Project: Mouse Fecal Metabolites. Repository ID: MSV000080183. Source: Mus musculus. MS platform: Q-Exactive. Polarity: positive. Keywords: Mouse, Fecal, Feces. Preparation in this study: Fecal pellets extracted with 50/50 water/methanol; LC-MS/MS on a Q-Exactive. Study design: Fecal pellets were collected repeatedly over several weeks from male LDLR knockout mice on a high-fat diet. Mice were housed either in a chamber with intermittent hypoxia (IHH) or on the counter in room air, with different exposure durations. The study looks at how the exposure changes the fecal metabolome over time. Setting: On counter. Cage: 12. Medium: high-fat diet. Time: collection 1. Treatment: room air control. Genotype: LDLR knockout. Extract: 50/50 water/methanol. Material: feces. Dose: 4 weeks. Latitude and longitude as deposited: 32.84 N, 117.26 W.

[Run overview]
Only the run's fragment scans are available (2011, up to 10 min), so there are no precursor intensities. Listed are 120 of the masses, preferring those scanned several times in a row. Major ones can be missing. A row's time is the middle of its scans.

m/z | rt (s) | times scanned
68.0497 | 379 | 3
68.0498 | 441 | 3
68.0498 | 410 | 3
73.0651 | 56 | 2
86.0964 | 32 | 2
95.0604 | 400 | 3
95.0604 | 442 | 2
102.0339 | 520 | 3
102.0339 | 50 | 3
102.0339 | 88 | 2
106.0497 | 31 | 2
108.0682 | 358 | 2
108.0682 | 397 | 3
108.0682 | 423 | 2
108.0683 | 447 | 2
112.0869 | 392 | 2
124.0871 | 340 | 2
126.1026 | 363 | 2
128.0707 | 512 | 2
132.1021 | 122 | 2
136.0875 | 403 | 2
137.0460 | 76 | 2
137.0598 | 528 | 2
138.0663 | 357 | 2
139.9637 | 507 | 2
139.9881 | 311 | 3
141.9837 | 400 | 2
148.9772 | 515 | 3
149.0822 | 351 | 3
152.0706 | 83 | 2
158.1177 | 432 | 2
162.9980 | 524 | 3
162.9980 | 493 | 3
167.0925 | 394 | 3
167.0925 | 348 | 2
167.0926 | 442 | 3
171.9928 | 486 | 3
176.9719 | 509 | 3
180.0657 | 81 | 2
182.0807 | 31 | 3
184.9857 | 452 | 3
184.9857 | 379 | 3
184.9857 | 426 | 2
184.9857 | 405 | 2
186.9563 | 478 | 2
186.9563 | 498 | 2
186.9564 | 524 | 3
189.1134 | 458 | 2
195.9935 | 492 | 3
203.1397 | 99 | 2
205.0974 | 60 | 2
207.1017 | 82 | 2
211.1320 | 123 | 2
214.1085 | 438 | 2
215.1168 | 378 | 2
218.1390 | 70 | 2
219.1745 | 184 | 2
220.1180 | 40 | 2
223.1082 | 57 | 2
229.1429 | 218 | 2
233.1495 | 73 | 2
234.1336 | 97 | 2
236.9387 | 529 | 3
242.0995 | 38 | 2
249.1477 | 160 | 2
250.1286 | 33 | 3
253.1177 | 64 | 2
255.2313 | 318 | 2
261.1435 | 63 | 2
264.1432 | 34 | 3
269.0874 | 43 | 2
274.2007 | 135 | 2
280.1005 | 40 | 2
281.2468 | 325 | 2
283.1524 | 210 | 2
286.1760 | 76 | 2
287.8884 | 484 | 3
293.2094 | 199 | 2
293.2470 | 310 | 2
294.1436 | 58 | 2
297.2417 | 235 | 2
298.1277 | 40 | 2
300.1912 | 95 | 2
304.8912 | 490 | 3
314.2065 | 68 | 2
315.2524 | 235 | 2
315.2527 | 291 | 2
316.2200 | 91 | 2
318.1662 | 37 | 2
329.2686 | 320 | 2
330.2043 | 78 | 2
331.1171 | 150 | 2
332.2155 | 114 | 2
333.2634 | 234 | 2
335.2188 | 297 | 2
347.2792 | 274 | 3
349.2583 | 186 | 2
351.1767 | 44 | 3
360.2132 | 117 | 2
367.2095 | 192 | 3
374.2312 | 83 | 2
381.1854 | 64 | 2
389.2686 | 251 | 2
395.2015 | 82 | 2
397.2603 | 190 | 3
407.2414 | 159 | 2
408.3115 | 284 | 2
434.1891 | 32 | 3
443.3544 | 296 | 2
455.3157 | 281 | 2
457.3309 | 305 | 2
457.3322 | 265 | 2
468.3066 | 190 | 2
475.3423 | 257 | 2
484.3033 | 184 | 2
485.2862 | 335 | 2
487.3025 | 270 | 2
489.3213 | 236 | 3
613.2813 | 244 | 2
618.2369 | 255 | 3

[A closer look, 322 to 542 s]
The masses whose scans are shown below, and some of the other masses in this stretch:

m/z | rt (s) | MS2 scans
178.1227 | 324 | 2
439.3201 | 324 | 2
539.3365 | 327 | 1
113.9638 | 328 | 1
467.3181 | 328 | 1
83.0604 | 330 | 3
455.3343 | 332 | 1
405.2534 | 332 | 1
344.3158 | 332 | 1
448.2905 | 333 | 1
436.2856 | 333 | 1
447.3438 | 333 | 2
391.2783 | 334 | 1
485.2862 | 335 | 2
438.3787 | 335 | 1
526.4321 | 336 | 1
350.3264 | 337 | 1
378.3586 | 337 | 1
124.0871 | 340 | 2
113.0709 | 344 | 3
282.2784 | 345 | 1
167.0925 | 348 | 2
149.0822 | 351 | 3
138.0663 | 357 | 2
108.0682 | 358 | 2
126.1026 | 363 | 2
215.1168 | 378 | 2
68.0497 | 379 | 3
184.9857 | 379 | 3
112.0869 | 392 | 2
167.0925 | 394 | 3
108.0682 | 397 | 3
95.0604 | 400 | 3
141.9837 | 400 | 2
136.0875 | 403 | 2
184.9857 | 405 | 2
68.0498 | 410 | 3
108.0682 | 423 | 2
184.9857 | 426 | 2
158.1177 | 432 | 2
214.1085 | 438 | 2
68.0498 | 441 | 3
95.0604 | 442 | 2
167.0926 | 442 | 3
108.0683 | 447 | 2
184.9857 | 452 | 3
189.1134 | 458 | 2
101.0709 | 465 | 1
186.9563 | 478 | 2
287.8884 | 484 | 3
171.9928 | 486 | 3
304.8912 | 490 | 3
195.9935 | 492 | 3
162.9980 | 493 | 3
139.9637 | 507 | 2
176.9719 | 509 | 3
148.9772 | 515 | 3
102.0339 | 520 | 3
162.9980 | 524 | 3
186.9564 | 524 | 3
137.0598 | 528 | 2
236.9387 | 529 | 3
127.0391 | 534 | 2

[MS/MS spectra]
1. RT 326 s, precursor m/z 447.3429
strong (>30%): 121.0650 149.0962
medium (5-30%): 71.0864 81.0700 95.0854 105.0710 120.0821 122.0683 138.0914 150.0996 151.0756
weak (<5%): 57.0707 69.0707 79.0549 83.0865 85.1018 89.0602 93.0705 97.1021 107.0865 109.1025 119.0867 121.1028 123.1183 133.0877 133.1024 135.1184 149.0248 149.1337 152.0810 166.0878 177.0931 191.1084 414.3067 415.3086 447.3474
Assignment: Tentative composition C28H47O4+. This scan alone may not settle the call. Confidence 0.57.
Structure candidates for C28H46O4 [M+H]+, most likely first: 13'-Carboxy-gamma-tocopherol, Cc1c(O)cc2c(c1C)OC(C)(CCCC(C)CCCC(C)CCCC(C)C(=O)O)CC2 (24%); COc1cc(C)c2c(c1)CCC(C)(CCCC(C)CCCC(C)CCCC(C)C(=O)O)O2 (3%); something else (73%)
Peak formulas, by exact mass: 57.0707: C4H9+; 69.0707: C5H9+; 71.0864: C5H11+; 81.0700: C6H9+; 95.0854: C7H11+; 105.0710: C8H9+; 107.0865: C8H11+; 121.0650: C8H9O+; 149.0962: C10H13O+; 151.0756: C9H11O2+; 447.3474: C28H47O4+ (precursor)

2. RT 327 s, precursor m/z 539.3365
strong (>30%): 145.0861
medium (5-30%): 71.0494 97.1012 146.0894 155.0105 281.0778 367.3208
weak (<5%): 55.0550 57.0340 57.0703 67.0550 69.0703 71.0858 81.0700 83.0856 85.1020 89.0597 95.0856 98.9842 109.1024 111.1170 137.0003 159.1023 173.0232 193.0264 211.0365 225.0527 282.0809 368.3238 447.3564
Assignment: Tentative composition C26H52O9P+.
Peak formulas, by exact mass: 57.0340: C3H5O+; 71.0494: C4H7O+; 83.0856: C6H11+; 89.0597: C4H9O2+; 97.1012: C7H13+; 98.9842: H4O4P+; 145.0861: C7H13O3+; 155.0105: C3H8O5P+; 281.0778: C10H18O7P+; 367.3208: C23H43O3+

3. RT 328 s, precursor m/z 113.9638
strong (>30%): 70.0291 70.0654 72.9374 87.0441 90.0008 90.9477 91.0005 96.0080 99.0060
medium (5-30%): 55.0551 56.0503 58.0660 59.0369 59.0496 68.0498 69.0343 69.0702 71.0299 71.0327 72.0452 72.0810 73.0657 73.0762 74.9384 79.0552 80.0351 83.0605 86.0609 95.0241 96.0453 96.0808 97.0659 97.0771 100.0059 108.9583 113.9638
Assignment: Reads as iron adduct ion (FeC2H4NO+). Confidence 0.97.

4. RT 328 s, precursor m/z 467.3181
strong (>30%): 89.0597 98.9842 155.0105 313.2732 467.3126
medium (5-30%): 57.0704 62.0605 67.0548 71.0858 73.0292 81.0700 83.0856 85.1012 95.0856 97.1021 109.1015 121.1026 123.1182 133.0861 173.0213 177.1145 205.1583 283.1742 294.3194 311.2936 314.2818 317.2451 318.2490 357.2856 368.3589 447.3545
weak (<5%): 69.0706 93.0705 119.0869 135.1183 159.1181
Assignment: By mass alone: 159.1181 C12H15+, 109.1015 C8H13+, 97.1021 C7H13+, 95.0856 C7H11+, 93.0705 C7H9+, 89.0597 C4H9O2+, 85.1012 C6H13+, 83.0856 C6H11+, 81.0700 C6H9+, 73.0292 C3H5O2+, 71.0858 C5H11+, 69.0706 C5H9+, 67.0548 C5H7+, 62.0605 C2H8NO+, 57.0704 C4H9+. Commonly read as 89.0597 (polyethylene glycol unit), though other structures fit.

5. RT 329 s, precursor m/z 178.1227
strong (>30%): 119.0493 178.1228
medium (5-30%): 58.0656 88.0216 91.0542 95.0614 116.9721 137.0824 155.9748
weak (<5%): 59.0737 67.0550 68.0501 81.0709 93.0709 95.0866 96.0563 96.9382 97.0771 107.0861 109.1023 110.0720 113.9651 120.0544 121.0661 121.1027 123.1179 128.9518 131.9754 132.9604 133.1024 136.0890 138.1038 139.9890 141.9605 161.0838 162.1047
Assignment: Ion C11H16NO+, likely [M]+ of C11H16NO; structure open. Confidence 0.75.
Structure candidates for C11H16NO [M]+, most likely first: (2-formylphenyl)methyl-trimethylazanium, C[N+](C)(C)Cc1ccccc1C=O (34%); trimethyl(phenacyl)azanium, C[N+](C)(C)CC(=O)c1ccccc1 (18%); (3-formylphenyl)methyl-trimethylazanium, C[N+](C)(C)Cc1cccc(C=O)c1 (16%); (4-formylphenyl)methyl-trimethylazanium, C[N+](C)(C)Cc1ccc(C=O)cc1 (5%); something else (27%)
Peak formulas, by exact mass: 58.0656: C3H8N+; 81.0709: C6H9+; 91.0542: C7H7+; 95.0866: C7H11+; 109.1023: C8H13+; 119.0493: C8H7O+; 137.0824: C8H11NO+•; 178.1228: C11H16NO+ (precursor)

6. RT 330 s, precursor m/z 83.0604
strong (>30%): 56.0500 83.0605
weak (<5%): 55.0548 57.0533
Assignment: Ion C4H7N2+, likely [M+H]+ of C4H6N2; structure open. Confidence 0.83.
Structure candidates for C4H6N2 [M+H]+, most likely first: Fomepizole, Cc1cn[nH]c1 (29%); 4-methylimidazole, Cc1cnc[nH]1 (8%); 1-Methylimidazole, Cn1ccnc1 (8%); 2-Methylimidazole, Cc1ncc[nH]1 (4%); something else (51%)
Peak formulas, by exact mass: 56.0500: C3H6N+; 83.0605: C4H7N2+ (precursor)

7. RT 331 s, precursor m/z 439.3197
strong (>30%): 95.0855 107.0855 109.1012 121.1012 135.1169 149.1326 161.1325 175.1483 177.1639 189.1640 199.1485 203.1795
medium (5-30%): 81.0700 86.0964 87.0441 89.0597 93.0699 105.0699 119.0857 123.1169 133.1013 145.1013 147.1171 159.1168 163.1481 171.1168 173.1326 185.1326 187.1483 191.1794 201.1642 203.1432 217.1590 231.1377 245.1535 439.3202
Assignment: By mass alone: 173.1326 C13H17+, 171.1168 C13H15+, 163.1481 C12H19+, 161.1325 C12H17+, 159.1168 C12H15+, 149.1326 C11H17+, 147.1171 C11H15+, 145.1013 C11H13+, 135.1169 C10H15+, 133.1013 C10H13+, 123.1169 C9H15+, 121.1012 C9H13+, 119.0857 C9H11+, 109.1012 C8H13+, 107.0855 C8H11+, 105.0699 C8H9+, 95.0855 C7H11+, 93.0699 C7H9+, 89.0597 C4H9O2+, 87.0441 C4H7O2+, 86.0964 C5H12N+, 81.0700 C6H9+. Commonly read as 89.0597 (polyethylene glycol unit), though other structures fit.

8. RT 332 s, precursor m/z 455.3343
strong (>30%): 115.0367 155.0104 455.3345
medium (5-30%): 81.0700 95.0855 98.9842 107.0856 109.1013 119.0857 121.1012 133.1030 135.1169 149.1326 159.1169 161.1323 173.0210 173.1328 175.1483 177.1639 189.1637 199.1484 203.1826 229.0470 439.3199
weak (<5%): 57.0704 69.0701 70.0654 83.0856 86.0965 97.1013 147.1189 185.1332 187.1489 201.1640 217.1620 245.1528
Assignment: Ion C24H48NaO6+, likely [M+Na]+ of C24H48O6; structure open. This scan alone may not settle the call. Confidence 0.92.
Peak formulas, by exact mass: 57.0704: C4H9+; 69.0701: C5H9+; 81.0700: C6H9+; 83.0856: C6H11+; 95.0855: C7H11+; 97.1013: C7H13+; 107.0856: C8H11+; 109.1013: C8H13+; 115.0367: C3H8NaO3+; 119.0857: C9H11+; 121.1012: C9H13+; 135.1169: C10H15+; 149.1326: C11H17+; 159.1169: C12H15+; 161.1323: C12H17+; 173.1328: C13H17+; 175.1483: C13H19+; 177.1639: C13H21+; 185.1332: C14H17+; 187.1489: C14H19+; 189.1637: C14H21+; 199.1484: C15H19+; 201.1640: C15H21+; 455.3345: C24H48NaO6+ (precursor)

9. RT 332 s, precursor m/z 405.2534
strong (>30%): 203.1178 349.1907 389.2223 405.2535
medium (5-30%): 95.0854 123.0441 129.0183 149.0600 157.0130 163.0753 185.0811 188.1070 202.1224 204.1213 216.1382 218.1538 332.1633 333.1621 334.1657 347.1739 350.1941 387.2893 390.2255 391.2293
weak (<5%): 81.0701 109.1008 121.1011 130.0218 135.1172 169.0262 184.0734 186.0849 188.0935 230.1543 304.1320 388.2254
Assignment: Ion C26H33N2O2+, likely [M+H]+ of C26H32N2O2; structure open. Confidence 0.83.
Peak formulas, by exact mass: 95.0854: C7H11+; 121.1011: C9H13+; 123.0441: C7H7O2+; 149.0600: C9H9O2+; 163.0753: C10H11O2+; 188.1070: C12H14NO+; 202.1224: C13H16NO+; 203.1178: C12H15N2O+; 216.1382: C14H18NO+; 218.1538: C14H20NO+; 332.1633: C22H22NO2+; 333.1621: C21H21N2O2+; 347.1739: C22H23N2O2+; 349.1907: C22H25N2O2+; 388.2254: C26H30NO2+; 389.2223: C25H29N2O2+; 405.2535: C26H33N2O2+ (precursor)

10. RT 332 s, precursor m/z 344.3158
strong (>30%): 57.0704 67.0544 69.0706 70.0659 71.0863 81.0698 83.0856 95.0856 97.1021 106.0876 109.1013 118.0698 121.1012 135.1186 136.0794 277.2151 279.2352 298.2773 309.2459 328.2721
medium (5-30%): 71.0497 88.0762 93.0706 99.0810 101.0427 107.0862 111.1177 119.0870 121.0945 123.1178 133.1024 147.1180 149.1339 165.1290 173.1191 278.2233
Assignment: Tentative composition C20H42NO3+. Confidence 0.78.
Peak formulas, by exact mass: 57.0704: C4H9+; 67.0544: C5H7+; 69.0706: C5H9+; 71.0497: C4H7O+; 71.0863: C5H11+; 81.0698: C6H9+; 83.0856: C6H11+; 93.0706: C7H9+; 95.0856: C7H11+; 97.1021: C7H13+; 99.0810: C6H11O+; 107.0862: C8H11+; 109.1013: C8H13+; 111.1177: C8H15+; 121.1012: C9H13+; 123.1178: C9H15+; 133.1024: C10H13+; 147.1180: C11H15+

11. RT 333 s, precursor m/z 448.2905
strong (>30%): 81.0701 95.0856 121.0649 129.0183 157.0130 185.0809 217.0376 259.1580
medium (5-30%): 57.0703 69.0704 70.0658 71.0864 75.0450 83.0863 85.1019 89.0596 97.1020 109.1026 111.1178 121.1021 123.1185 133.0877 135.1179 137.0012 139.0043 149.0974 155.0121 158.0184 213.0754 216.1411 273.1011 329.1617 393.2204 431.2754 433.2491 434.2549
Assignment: Tentative composition C22H42NO8+. Confidence 0.55.
Peak formulas, by exact mass: 57.0703: C4H9+; 69.0704: C5H9+; 70.0658: C4H8N+; 71.0864: C5H11+; 75.0450: C3H7O2+; 81.0701: C6H9+; 83.0863: C6H11+; 85.1019: C6H13+; 89.0596: C4H9O2+; 95.0856: C7H11+; 97.1020: C7H13+; 111.1178: C8H15+; 121.0649: C8H9O+; 121.1021: C9H13+; 129.0183: C5H5O4+; 133.0877: C9H11N+•; 135.1179: C10H15+; 149.0974: C10H13O+; 157.0130: C6H5O5+; 185.0809: C9H13O4+; 213.0754: C10H13O5+

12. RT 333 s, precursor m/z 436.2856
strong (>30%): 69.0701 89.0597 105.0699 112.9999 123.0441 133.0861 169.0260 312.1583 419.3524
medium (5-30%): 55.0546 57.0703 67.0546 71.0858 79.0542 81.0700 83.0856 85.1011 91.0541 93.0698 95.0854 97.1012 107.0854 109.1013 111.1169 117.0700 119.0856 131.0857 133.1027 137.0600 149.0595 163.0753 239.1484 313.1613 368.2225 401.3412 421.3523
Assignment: Ion C28H38NO3+, likely [M+H]+ of C28H37NO3; structure open. This scan alone may not settle the call. Confidence 0.71.
Peak formulas, by exact mass: 55.0546: C4H7+; 57.0703: C4H9+; 67.0546: C5H7+; 69.0701: C5H9+; 71.0858: C5H11+; 79.0542: C6H7+; 81.0700: C6H9+; 83.0856: C6H11+; 85.1011: C6H13+; 91.0541: C7H7+; 93.0698: C7H9+; 95.0854: C7H11+; 97.1012: C7H13+; 105.0699: C8H9+; 107.0854: C8H11+; 109.1013: C8H13+; 111.1169: C8H15+; 117.0700: C9H9+; 119.0856: C9H11+; 123.0441: C7H7O2+; 131.0857: C10H11+; 137.0600: C8H9O2+; 149.0595: C9H9O2+; 163.0753: C10H11O2+; 312.1583: C19H22NO3+; 368.2225: C23H30NO3+

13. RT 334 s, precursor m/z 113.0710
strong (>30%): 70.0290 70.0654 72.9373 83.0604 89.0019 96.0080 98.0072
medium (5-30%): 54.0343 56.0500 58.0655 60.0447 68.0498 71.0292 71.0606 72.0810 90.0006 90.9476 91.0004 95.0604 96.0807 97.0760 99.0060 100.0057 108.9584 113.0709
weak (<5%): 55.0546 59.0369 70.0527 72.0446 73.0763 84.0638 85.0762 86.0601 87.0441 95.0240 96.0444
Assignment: Tentative composition C5H9N2O+. This spectrum alone may not be enough to confirm it.

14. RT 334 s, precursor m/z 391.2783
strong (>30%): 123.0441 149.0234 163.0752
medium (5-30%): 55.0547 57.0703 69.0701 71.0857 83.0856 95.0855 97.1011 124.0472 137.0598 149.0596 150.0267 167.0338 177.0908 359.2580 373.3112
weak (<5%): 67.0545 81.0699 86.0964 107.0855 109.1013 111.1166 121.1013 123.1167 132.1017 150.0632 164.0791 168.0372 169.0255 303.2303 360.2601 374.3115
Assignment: By mass alone: 97.1011 C7H13+, 95.0855 C7H11+, 83.0856 C6H11+, 71.0857 C5H11+, 69.0701 C5H9+, 57.0703 C4H9+, 55.0547 C4H7+.

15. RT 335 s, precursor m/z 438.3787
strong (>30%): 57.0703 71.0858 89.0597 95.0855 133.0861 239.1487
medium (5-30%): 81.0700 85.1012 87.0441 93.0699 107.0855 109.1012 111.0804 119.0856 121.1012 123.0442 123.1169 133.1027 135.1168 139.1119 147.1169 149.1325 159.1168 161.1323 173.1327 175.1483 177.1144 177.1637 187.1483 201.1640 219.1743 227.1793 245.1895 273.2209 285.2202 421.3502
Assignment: Ion C23H52NO6+, likely [M+NH4]+ of C23H48O6; structure open. Confidence 0.91. Likely class: Organooxygen compounds. This scan alone may not settle the call.
Peak formulas, by exact mass: 57.0703: C4H9+; 71.0858: C5H11+; 81.0700: C6H9+; 85.1012: C6H13+; 87.0441: C4H7O2+; 93.0699: C7H9+; 95.0855: C7H11+; 107.0855: C8H11+; 109.1012: C8H13+; 111.0804: C7H11O+; 119.0856: C9H11+; 121.1012: C9H13+; 123.0442: C7H7O2+; 123.1169: C9H15+; 135.1168: C10H15+; 139.1119: C9H15O+; 147.1169: C11H15+; 149.1325: C11H17+; 159.1168: C12H15+; 161.1323: C12H17+; 173.1327: C13H17+; 175.1483: C13H19+; 177.1637: C13H21+; 187.1483: C14H19+; 201.1640: C15H21+; 219.1743: C15H23O+; 227.1793: C17H23+; 239.1487: C10H23O6+; 421.3502: C23H49O6+

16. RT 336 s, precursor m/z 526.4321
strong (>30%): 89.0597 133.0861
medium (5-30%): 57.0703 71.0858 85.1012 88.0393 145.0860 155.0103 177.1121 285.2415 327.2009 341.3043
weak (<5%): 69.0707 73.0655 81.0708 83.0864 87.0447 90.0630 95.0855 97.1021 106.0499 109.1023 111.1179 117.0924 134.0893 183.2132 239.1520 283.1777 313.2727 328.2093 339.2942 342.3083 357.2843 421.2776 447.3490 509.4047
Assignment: Tentative composition C27H60NO8+. Confidence 0.62.
Structure candidates for C27H56O8 [M+NH4]+, most likely first: CCCCCCCCCCCCCOCCOCCOCCOCCOCCOCCOCCO (23%); CC(C)CCCCCCCCCCOCCOCCOCCOCCOCCOCCOCCO (3%); CCCCCCCCCCCC(C)OCCOCCOCCOCCOCCOCCOCCO (in silico) (3%); something else (71%)
Peak formulas, by exact mass: 57.0703: C4H9+; 71.0858: C5H11+; 85.1012: C6H13+; 145.0860: C7H13O3+; 285.2415: C17H33O3+; 327.2009: C14H31O8+

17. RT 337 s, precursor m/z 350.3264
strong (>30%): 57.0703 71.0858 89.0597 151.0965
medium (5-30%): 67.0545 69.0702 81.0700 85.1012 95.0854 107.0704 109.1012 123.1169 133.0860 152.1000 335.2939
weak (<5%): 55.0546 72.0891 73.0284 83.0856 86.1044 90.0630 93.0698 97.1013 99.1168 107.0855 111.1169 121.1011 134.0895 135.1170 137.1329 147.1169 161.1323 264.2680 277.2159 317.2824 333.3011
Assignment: [M+NH4]+ of C19H40O4; a weak lead is 2-[2-(2-tridecoxyethoxy)ethoxy]ethanol, CCCCCCCCCCCCCOCCOCCOCCO or something close to it. Confidence 0.56.
Peak formulas, by exact mass: 57.0703: C4H9+; 67.0545: C5H7+; 69.0702: C5H9+; 71.0858: C5H11+; 81.0700: C6H9+; 83.0856: C6H11+; 85.1012: C6H13+; 95.0854: C7H11+; 107.0704: C4H11O3+; 109.1012: C8H13+; 123.1169: C9H15+; 151.0965: C6H15O4+; 333.3011: C19H41O4+

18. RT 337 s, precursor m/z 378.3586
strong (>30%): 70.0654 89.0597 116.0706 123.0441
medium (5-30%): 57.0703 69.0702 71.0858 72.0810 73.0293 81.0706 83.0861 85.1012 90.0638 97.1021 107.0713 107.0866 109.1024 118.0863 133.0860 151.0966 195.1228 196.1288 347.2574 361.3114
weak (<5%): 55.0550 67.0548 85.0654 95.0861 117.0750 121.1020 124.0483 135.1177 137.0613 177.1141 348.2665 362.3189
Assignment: The ion is C21H48NO4+. Confidence 0.95. Likely class: Organooxygen compounds. This scan alone may not settle the call.
Peak formulas, by exact mass: 57.0703: C4H9+; 69.0702: C5H9+; 71.0858: C5H11+; 73.0293: C3H5O2+; 81.0706: C6H9+; 83.0861: C6H11+; 85.1012: C6H13+; 97.1021: C7H13+; 107.0713: C4H11O3+; 107.0866: C8H11+; 109.1024: C8H13+; 151.0966: C6H15O4+

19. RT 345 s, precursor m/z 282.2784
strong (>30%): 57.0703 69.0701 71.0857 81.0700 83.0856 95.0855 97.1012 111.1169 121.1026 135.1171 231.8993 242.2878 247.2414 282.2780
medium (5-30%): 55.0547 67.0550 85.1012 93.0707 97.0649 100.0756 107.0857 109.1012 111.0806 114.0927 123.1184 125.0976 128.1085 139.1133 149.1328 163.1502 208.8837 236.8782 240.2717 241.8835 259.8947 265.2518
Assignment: Tentative composition C18H36NO+. Confidence 0.80.
Peak formulas, by exact mass: 55.0547: C4H7+; 57.0703: C4H9+; 67.0550: C5H7+; 69.0701: C5H9+; 71.0857: C5H11+; 81.0700: C6H9+; 83.0856: C6H11+; 85.1012: C6H13+; 93.0707: C7H9+; 95.0855: C7H11+; 97.0649: C6H9O+; 97.1012: C7H13+; 100.0756: C5H10NO+; 107.0857: C8H11+; 109.1012: C8H13+; 111.0806: C7H11O+; 111.1169: C8H15+; 135.1171: C10H15+; 149.1328: C11H17+; 247.2414: C18H31+; 265.2518: C18H33O+; 282.2780: C18H36NO+ (precursor)

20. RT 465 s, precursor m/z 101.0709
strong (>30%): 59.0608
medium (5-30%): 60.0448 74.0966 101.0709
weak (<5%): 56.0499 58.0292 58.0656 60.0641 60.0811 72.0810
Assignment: Ion C4H9N2O+, likely [M+H]+ of C4H8N2O; structure open. Confidence 0.82. Likely class: Carboxylic acids and derivatives.
Structure candidates for C4H8N2O [M+H]+, most likely first: N-(1-aminoethylidene)acetamide, CC(=O)N=C(C)N (12%); N-(methyliminomethyl)acetamide, CN=CNC(C)=O (5%); something else (83%)
Peak formulas, by exact mass: 56.0499: C3H6N+; 59.0608: C2H7N2+; 60.0448: C2H6NO+; 101.0709: C4H9N2O+ (precursor)

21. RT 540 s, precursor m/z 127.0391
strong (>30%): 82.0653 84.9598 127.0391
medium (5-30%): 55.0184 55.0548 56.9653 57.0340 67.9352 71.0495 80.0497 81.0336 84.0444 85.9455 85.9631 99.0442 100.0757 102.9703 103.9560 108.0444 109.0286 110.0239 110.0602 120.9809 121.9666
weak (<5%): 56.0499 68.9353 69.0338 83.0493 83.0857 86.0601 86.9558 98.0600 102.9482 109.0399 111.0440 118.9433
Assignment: Tentative composition C6H7O3+. This scan alone may not settle the call. Much of the strong signal is not assigned to this ion.

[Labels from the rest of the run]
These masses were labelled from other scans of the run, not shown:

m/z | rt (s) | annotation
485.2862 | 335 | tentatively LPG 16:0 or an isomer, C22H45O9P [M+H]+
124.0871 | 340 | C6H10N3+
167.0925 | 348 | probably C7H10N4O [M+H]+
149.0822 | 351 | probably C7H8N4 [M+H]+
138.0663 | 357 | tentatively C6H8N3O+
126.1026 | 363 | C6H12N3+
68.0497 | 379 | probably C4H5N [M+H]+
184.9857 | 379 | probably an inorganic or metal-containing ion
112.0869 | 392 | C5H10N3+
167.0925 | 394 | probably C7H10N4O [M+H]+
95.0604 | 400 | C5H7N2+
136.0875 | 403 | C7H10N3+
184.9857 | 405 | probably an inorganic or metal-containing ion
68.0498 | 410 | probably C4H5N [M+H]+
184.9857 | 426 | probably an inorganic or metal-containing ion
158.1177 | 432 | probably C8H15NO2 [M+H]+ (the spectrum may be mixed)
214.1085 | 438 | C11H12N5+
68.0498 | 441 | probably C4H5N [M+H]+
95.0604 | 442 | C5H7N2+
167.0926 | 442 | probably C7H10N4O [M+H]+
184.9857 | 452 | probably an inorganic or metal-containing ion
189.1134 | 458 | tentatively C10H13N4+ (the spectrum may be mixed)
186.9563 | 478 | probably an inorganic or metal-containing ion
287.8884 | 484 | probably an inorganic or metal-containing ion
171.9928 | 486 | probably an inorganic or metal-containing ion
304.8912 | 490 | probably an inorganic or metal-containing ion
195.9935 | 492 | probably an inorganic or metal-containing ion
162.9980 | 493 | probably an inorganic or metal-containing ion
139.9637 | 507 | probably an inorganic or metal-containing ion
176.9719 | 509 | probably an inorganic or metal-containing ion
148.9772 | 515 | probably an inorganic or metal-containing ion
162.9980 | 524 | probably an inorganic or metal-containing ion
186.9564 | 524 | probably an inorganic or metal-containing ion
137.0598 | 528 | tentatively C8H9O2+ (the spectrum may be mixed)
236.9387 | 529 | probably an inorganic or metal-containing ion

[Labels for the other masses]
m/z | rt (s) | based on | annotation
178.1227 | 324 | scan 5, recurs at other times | probably C11H16NO [M]+ (perhaps background, or a peak's tail)
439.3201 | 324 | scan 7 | unknown
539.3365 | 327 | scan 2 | tentatively C26H52O9P+
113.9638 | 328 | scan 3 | probably an iron adduct ion
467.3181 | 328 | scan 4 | unknown
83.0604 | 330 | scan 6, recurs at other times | probably C4H6N2 [M+H]+ (perhaps background, or a peak's tail)
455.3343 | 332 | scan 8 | probably C24H48O6 [M+Na]+
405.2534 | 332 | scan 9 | probably C26H32N2O2 [M+H]+
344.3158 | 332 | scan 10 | tentatively C20H42NO3+
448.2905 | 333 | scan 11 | tentatively C22H42NO8+
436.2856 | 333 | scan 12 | probably C28H37NO3 [M+H]+
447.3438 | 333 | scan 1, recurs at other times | tentatively C28H47O4+ (perhaps background, or a peak's tail)
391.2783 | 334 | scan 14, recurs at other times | unknown (perhaps background, or a peak's tail)
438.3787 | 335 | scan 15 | probably C23H48O6 [M+NH4]+, in a PEG-type series, so probably a contaminant
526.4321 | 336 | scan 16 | tentatively C27H60NO8+, in a PEG-type series, so probably a contaminant
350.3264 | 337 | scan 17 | tentatively 2-[2-(2-tridecoxyethoxy)ethoxy]ethanol or an isomer, C19H40O4 [M+NH4]+, usually a lab contaminant
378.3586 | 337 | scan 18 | probably C21H48NO4+
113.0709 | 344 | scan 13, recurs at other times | tentatively C5H9N2O+ (perhaps background, or a peak's tail)
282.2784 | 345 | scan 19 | tentatively C18H36NO+
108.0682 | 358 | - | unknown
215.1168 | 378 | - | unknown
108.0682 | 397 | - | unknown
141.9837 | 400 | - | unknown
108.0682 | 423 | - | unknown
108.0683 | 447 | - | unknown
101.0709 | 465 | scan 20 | probably C4H8N2O [M+H]+
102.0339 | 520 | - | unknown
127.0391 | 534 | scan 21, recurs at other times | tentatively C6H7O3+ (the spectrum may be mixed) (perhaps background, or a peak's tail)